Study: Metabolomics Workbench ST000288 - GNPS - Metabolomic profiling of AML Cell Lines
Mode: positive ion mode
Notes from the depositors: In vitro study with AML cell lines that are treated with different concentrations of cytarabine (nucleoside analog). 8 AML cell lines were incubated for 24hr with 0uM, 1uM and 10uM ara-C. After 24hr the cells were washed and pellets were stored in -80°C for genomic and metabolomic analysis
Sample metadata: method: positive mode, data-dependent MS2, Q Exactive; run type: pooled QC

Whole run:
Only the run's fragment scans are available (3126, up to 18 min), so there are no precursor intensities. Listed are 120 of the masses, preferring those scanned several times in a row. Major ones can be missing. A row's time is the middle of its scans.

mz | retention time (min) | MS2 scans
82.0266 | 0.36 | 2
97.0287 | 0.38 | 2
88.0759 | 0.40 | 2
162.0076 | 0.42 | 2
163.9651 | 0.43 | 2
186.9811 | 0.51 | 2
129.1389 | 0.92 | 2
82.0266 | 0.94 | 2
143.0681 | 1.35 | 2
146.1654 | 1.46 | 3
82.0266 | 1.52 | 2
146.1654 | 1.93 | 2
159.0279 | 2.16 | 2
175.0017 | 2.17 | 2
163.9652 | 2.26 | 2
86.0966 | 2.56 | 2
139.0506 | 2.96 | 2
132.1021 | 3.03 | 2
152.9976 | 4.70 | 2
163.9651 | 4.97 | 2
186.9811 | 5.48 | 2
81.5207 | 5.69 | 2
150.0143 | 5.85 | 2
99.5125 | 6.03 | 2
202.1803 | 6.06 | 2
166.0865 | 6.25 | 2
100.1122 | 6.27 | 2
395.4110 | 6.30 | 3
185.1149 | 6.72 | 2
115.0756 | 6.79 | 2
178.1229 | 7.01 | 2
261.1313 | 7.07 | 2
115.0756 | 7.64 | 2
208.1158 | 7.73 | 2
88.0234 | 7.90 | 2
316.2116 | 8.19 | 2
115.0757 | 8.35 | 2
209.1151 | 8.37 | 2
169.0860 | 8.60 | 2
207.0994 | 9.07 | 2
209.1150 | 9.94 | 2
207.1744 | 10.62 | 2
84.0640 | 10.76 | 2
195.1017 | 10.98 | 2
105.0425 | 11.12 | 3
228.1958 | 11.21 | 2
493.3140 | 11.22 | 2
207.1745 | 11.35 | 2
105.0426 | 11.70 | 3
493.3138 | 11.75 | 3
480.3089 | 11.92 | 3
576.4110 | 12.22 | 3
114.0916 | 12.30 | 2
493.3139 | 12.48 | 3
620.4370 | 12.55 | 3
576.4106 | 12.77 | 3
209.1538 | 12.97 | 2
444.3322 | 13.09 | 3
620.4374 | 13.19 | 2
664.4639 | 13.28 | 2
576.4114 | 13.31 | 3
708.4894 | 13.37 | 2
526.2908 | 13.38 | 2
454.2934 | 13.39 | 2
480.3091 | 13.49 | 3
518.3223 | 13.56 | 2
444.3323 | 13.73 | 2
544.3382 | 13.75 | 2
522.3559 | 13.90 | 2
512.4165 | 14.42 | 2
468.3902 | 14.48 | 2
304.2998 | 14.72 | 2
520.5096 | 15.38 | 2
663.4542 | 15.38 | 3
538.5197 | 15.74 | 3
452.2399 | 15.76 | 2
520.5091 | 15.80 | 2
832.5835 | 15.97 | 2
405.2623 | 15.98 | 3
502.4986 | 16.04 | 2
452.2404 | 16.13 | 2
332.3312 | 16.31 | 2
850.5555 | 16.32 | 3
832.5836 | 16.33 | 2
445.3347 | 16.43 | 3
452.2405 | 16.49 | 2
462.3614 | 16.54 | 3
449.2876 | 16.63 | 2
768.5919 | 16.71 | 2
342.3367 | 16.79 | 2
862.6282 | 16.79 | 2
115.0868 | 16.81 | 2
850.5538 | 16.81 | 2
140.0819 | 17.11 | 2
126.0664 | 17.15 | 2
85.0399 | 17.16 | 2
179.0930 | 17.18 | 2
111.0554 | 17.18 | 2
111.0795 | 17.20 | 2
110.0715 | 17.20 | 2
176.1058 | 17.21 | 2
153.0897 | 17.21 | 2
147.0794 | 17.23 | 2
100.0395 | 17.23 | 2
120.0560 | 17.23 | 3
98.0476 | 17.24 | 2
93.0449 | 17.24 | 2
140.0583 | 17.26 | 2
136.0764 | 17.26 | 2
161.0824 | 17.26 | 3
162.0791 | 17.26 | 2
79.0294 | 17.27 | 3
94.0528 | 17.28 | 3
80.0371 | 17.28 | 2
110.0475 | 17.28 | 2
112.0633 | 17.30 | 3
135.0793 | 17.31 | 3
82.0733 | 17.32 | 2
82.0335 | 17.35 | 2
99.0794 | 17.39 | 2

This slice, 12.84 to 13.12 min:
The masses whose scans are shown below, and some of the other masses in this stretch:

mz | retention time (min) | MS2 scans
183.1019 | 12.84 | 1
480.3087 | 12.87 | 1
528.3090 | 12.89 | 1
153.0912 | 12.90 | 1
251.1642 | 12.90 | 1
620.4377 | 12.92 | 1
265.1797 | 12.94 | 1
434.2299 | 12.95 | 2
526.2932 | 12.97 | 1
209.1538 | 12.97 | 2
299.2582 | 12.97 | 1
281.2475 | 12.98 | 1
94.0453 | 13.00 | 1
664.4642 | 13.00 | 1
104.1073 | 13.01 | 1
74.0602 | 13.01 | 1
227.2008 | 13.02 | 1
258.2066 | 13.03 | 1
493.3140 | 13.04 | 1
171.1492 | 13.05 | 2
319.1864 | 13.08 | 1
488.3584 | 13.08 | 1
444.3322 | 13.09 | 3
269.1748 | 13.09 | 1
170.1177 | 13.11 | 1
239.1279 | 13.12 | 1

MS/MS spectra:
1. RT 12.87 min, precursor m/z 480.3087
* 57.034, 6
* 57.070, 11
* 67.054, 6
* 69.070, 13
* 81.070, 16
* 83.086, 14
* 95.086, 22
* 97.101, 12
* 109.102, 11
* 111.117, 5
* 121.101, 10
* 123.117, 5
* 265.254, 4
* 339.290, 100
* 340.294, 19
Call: Level 3: LPE 18:1 | C23H46NO7P | [M+H]+.
Peak assignments:
- 57.034: C3H5O+
- 57.070: C4H9+
- 67.054: C5H7+
- 69.070: C5H9+
- 81.070: C6H9+
- 83.086: C6H11+
- 95.086: C7H11+
- 97.101: C7H13+
- 109.102: C8H13+
- 111.117: C8H15+
- 121.101: C9H13+
- 123.117: C9H15+
- 339.290: C21H39O3+

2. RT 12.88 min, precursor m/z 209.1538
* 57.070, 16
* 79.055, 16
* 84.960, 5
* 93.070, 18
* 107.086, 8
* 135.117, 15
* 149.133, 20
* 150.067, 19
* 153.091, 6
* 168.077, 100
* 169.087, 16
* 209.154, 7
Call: Composition C13H21O2+; not identified further. Some main peaks are unassigned, so the spectrum may be mixed.

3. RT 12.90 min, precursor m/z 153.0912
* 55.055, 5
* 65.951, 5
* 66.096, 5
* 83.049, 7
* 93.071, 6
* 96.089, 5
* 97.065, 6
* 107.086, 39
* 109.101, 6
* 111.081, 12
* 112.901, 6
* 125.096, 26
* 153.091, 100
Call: Composition C9H13O2+; not identified further. Estimated probability 1.00.
Peak assignments:
- 55.055: C4H7+ (C5H6O2 lost)
- 83.049: C5H7O+ (C4H6O lost)
- 93.071: C7H9+ (C2H4O2 lost)
- 97.065: C6H9O+ (C3H4O lost)
- 107.086: C8H11+ (CH2O2 lost)
- 109.101: C8H13+ (CO2 lost)
- 111.081: C7H11O+ (C2H2O lost)
- 125.096: C8H13O+ (CO lost)
- 153.091: C9H13O2+ precursor

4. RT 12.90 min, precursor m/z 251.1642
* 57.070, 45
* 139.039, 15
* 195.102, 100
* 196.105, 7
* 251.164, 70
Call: Composition C15H23O3+; not identified further. Estimated probability 1.00. Class: Benzene and substituted derivatives. Possibly formed in the source.
Peak assignments:
- 57.070: C4H9+
- 139.039: C7H7O3+
- 195.102: C11H15O3+ (C4H8 lost)
- 251.164: C15H23O3+ precursor

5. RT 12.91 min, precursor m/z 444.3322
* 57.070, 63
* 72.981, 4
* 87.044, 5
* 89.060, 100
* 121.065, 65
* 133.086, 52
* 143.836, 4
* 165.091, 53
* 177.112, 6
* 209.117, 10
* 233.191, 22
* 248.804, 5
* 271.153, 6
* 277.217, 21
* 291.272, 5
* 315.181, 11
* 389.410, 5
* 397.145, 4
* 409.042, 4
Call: Likely CC(C)(C)CC(C)(C)c1ccc(OCCOCCOCCOCCOCCO)cc1 (C24H42O6, [M+NH4]+). Estimated probability 0.75. Class: Benzene and substituted derivatives.
Peak assignments:
- 57.070: C4H9+ (*C(C)(C)C)
- 87.044: C4H7O2+
- 121.065: C8H9O+
- 165.091: C10H13O2+
- 209.117: C12H17O3+
- 233.191: C16H25O+ (*CCOc1ccc(C(C)(C)CC(C)(C)C)cc1)
- 315.181: C16H27O6+ (*c1ccc(OCCOCCOCCOCCOCCO)cc1)
Ranked candidates for C24H42O6 [M+NH4]+:
- 0.75 CC(C)(C)CC(C)(C)c1ccc(OCCOCCOCCOCCOCCO)cc1
- 0.25 other

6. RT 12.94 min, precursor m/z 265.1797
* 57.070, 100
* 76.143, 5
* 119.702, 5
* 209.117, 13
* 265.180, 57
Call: Likely formula C16H24O3 ([M+H]+, ion C16H25O3+). A better scan would help confirm this. Estimated probability 0.79.
Peak assignments:
- 57.070: C4H9+
- 209.117: C12H17O3+ (C4H8 lost)
- 265.180: C16H25O3+ precursor
Ranked candidates for C16H24O3 [M+H]+:
- 0.45 Methyl 3,5-di-tert-butyl-4-hydroxybenzoate, COC(=O)c1cc(C(C)(C)C)c(O)c(C(C)(C)C)c1
- 0.55 other

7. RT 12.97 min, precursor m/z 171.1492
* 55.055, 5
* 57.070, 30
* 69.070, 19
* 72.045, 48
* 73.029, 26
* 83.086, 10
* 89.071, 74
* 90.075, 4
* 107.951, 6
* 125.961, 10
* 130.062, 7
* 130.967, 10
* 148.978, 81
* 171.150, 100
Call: Likely 3-Cyclohexyl-1,1-dimethylurea, CN(C)C(=O)NC1CCCCC1 (C9H18N2O, [M+H]+). Estimated probability 0.71.
Peak assignments:
- 55.055: C4H7+
- 57.070: C4H9+
- 69.070: C5H9+
- 72.045: C3H6NO+ (C6H13N lost)
- 83.086: C6H11+ (*C1CCCCC1)
- 89.071: C3H9N2O+ (C6H10 lost)
- 171.150: C9H19N2O+ precursor
Ranked candidates for C9H18N2O [M+H]+:
- 0.71 3-Cyclohexyl-1,1-dimethylurea, CN(C)C(=O)NC1CCCCC1
- 0.29 other

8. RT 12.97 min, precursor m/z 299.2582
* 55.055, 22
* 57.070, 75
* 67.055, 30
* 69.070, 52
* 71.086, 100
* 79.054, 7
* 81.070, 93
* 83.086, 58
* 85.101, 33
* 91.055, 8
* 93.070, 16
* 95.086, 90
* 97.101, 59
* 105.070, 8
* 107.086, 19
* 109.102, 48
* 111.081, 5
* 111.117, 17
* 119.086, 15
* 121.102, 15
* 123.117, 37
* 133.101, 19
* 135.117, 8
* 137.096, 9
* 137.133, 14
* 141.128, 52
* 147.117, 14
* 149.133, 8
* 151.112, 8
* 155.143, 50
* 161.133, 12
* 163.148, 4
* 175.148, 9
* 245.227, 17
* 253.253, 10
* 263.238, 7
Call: Likely formula C18H34O3 ([M+H]+, ion C18H35O3+). Estimated probability 0.84. Class: Fatty Acyls.
Peak assignments:
- 55.055: C4H7+
- 57.070: C4H9+
- 67.055: C5H7+
- 69.070: C5H9+
- 71.086: C5H11+
- 79.054: C6H7+
- 81.070: C6H9+
- 83.086: C6H11+
- 85.101: C6H13+
- 91.055: C7H7+
- 93.070: C7H9+
- 95.086: C7H11+
- 97.101: C7H13+
- 105.070: C8H9+
- 107.086: C8H11+
- 109.102: C8H13+
- 111.081: C7H11O+
- 111.117: C8H15+
- 119.086: C9H11+
- 121.102: C9H13+
- 123.117: C9H15+
- 133.101: C10H13+
- 135.117: C10H15+
- 137.096: C9H13O+
- 137.133: C10H17+
- 141.128: C9H17O+
- 147.117: C11H15+
- 149.133: C11H17+
- 151.112: C10H15O+
- 155.143: C10H19O+
- 161.133: C12H17+
- 163.148: C12H19+
- 245.227: C18H29+ (3 H2O lost)
- 253.253: C17H33O+ (CH2O2 lost)
- 263.238: C18H31O+ (2 H2O lost)
Ranked candidates for C18H34O3 [M+H]+:
- 0.46 9-Oxooctadecanoic acid, CCCCCCCCCC(=O)CCCCCCCC(=O)O
- 0.05 10-Oxooctadecanoic acid, CCCCCCCCC(=O)CCCCCCCCC(=O)O
- 0.04 FA 18:1+1O, CCCCCCCCC1OC1CCCCCCCC(=O)O
- 0.45 other

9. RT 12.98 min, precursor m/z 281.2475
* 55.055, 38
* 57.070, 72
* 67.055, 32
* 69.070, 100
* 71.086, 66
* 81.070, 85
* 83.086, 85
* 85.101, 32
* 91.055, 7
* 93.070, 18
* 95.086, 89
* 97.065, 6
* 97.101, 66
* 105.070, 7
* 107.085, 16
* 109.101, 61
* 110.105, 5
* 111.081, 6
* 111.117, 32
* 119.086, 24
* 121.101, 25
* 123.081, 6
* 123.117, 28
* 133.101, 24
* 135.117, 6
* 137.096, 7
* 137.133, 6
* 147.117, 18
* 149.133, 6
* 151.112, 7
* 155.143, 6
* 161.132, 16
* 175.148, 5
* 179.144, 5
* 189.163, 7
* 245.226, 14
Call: Comes out with scan 8, and the two masses fit one molecule, C18H34O3, as [M+H]+ there and [M+H-H2O]+ here. That would make the ion C18H33O2+.
Peak assignments:
- 55.055: C4H7+
- 57.070: C4H9+
- 67.055: C5H7+
- 69.070: C5H9+
- 71.086: C5H11+
- 81.070: C6H9+
- 83.086: C6H11+
- 85.101: C6H13+
- 91.055: C7H7+
- 93.070: C7H9+
- 95.086: C7H11+
- 97.065: C6H9O+
- 97.101: C7H13+
- 105.070: C8H9+
- 107.085: C8H11+
- 109.101: C8H13+
- 111.081: C7H11O+
- 111.117: C8H15+
- 119.086: C9H11+
- 121.101: C9H13+
- 123.081: C8H11O+
- 123.117: C9H15+
- 133.101: C10H13+
- 135.117: C10H15+
- 137.096: C9H13O+
- 137.133: C10H17+
- 147.117: C11H15+
- 149.133: C11H17+
- 151.112: C10H15O+
- 155.143: C10H19O+
- 179.144: C12H19O+
- 245.226: C18H29+ (2 H2O lost)

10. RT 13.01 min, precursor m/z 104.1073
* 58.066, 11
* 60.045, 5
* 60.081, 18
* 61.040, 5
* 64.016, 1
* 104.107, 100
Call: Likely Choline, C[N+](C)(C)CCO (C5H14NO, [M]+). Estimated probability 0.81. Class: Organonitrogen compounds.
Peak assignments:
- 58.066: C3H8N+ dimethyliminium
- 60.045: C2H6NO+ (C3H8 lost)
- 60.081: C3H10N+ protonated trimethylamine
- 104.107: C5H14NO+ precursor
Ranked candidates for C5H14NO [M]+:
- 0.81 Choline, C[N+](C)(C)CCO
- 0.19 other

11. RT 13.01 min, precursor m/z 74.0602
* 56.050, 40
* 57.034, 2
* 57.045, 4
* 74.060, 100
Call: Likely formula C3H7NO ([M+H]+, ion C3H8NO+). A better scan would help confirm this. Estimated probability 0.89.
Peak assignments:
- 56.050: C3H6N+ (H2O lost)
- 57.034: C3H5O+ (NH3 lost)
- 74.060: C3H8NO+ precursor
Ranked candidates for C3H7NO [M+H]+:
- 0.37 Aminoacetone, CC(=O)CN
- 0.06 Acetone oxime, CC(C)=NO
- 0.03 N-Methylacetamide, CNC(C)=O
- 0.03 3-Aminopropanal, NCCC=O
- 0.51 other

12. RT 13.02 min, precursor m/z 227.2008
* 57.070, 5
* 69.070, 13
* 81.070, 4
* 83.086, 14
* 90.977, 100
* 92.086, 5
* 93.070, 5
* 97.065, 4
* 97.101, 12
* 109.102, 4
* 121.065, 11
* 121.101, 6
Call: Composition C14H27O2+; not identified further. Some main peaks are unassigned, so the spectrum may be mixed.

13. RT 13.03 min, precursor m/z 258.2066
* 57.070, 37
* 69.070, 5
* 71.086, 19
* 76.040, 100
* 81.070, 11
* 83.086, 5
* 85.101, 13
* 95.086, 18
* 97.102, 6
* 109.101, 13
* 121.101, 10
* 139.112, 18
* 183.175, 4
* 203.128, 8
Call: [M+H]+, C14H27NO3, CCCCCCCCCCCC(=O)NCC(=O)O, N-Lauroylglycine [level 2] Chain isomers are possible.
Peak assignments:
- 57.070: C4H9+
- 69.070: C5H9+
- 71.086: C5H11+
- 76.040: C2H6NO2+
- 81.070: C6H9+
- 83.086: C6H11+
- 85.101: C6H13+
- 95.086: C7H11+
- 97.102: C7H13+
- 109.101: C8H13+

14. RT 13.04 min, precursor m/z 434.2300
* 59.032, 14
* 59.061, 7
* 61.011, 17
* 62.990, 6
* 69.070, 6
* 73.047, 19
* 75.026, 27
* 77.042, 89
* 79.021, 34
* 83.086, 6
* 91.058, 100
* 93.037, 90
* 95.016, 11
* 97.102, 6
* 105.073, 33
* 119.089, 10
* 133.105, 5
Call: Formula candidates: C23H36N3OS2+ 0.09.

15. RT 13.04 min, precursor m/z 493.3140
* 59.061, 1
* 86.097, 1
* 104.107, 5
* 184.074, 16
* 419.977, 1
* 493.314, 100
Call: No annotation.

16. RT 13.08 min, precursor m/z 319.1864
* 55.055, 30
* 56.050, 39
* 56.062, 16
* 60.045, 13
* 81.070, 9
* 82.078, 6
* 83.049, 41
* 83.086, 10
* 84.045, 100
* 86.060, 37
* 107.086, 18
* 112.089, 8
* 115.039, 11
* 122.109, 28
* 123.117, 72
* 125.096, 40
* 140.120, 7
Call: Likely formula C14H23NO6 ([M+NH4]+, ion C14H27N2O6+). Estimated probability 0.90. Class: Fatty Acyls. Another ion of the same compound would help confirm this.
Peak assignments:
- 55.055: C4H7+
- 56.050: C3H6N+
- 60.045: C2H6NO+
- 81.070: C6H9+
- 83.049: C5H7O+
- 83.086: C6H11+
- 84.045: C4H6NO+
- 86.060: C4H8NO+
- 107.086: C8H11+
- 115.039: C5H7O3+
- 123.117: C9H15+
- 125.096: C8H13O+

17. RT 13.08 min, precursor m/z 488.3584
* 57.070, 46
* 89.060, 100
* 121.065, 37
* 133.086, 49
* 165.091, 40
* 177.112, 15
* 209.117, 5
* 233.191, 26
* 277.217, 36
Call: Likely CC(C)(C)CC(C)(C)c1ccc(OCCOCCOCCOCCOCCOCCO)cc1 (C26H46O7, [M+NH4]+). Estimated probability 0.77. Class: Benzene and substituted derivatives.
Peak assignments:
- 57.070: C4H9+ (*C(C)(C)C)
- 121.065: C8H9O+
- 165.091: C10H13O2+
- 209.117: C12H17O3+
- 233.191: C16H25O+ (*CCOc1ccc(C(C)(C)CC(C)(C)C)cc1)
Ranked candidates for C26H46O7 [M+NH4]+:
- 0.77 CC(C)(C)CC(C)(C)c1ccc(OCCOCCOCCOCCOCCOCCO)cc1
- 0.23 other

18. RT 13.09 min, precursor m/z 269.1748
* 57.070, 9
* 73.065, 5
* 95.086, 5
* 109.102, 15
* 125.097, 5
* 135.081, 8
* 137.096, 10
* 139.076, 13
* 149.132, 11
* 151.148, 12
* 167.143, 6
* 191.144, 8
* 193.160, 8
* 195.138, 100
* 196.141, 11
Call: Likely formula C15H24O4 ([M+H]+, ion C15H25O4+). Estimated probability 0.90.
Peak assignments:
- 57.070: C4H9+
- 73.065: C4H9O+
- 95.086: C7H11+
- 109.102: C8H13+
- 125.097: C8H13O+
- 135.081: C9H11O+
- 137.096: C9H13O+
- 139.076: C8H11O2+
- 149.132: C11H17+
- 151.148: C11H19+
- 167.143: C11H19O+
- 191.144: C13H19O+ (C2H6O3 lost)
- 193.160: C13H21O+ (C2H4O3 lost)
- 195.138: C12H19O2+ (C3H6O2 lost)

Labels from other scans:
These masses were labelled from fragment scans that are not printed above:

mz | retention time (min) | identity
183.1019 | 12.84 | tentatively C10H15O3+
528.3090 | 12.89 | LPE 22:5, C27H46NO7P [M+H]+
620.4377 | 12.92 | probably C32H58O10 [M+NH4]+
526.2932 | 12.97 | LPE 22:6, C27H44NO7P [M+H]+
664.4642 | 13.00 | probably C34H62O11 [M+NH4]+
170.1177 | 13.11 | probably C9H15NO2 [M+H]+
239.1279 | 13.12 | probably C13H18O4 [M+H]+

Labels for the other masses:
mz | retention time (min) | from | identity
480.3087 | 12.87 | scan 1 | LPE 18:1, C23H46NO7P [M+H]+
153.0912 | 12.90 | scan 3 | C9H13O2+
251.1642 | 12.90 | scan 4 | C15H23O3+
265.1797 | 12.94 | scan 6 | probably C16H24O3 [M+H]+
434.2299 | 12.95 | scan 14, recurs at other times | unassigned (perhaps background, or a peak's tail)
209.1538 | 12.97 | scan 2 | probably C13H21O2+ (the spectrum may be mixed)
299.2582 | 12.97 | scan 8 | probably C18H34O3 [M+H]+
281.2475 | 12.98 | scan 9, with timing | probably [M+H-H2O]+ of the molecule that gives 299.2582 (C18H34O3)
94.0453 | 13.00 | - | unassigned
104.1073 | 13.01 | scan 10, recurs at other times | likely Choline, C5H14NO [M]+ (perhaps background, or a peak's tail)
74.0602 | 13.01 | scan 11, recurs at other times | probably C3H7NO [M+H]+ (perhaps background, or a peak's tail)
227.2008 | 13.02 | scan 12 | probably C14H27O2+ (the spectrum may be mixed)
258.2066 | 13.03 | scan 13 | putatively N-Lauroylglycine or an isomer, C14H27NO3 [M+H]+
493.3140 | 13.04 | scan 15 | unassigned
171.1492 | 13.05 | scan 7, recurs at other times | likely 3-Cyclohexyl-1,1-dimethylurea, C9H18N2O [M+H]+ (perhaps background, or a peak's tail)
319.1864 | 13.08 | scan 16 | probably C14H23NO6 [M+NH4]+
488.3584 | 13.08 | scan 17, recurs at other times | likely CC(C)(C)CC(C)(C)c1ccc(OCCOCCOCCOCCOCCOCCO)cc1, C26H46O7 [M+NH4]+, usually a lab contaminant (perhaps background, or a peak's tail)
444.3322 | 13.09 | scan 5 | likely CC(C)(C)CC(C)(C)c1ccc(OCCOCCOCCOCCOCCO)cc1, C24H42O6 [M+NH4]+, usually a lab contaminant
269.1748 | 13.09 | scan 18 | probably C15H24O4 [M+H]+

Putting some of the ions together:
- At 12.97 min, 2 masses probably come from one molecule, C18H34O3: 299.2582 [M+H]+ and 281.2475 [M+H-H2O]+.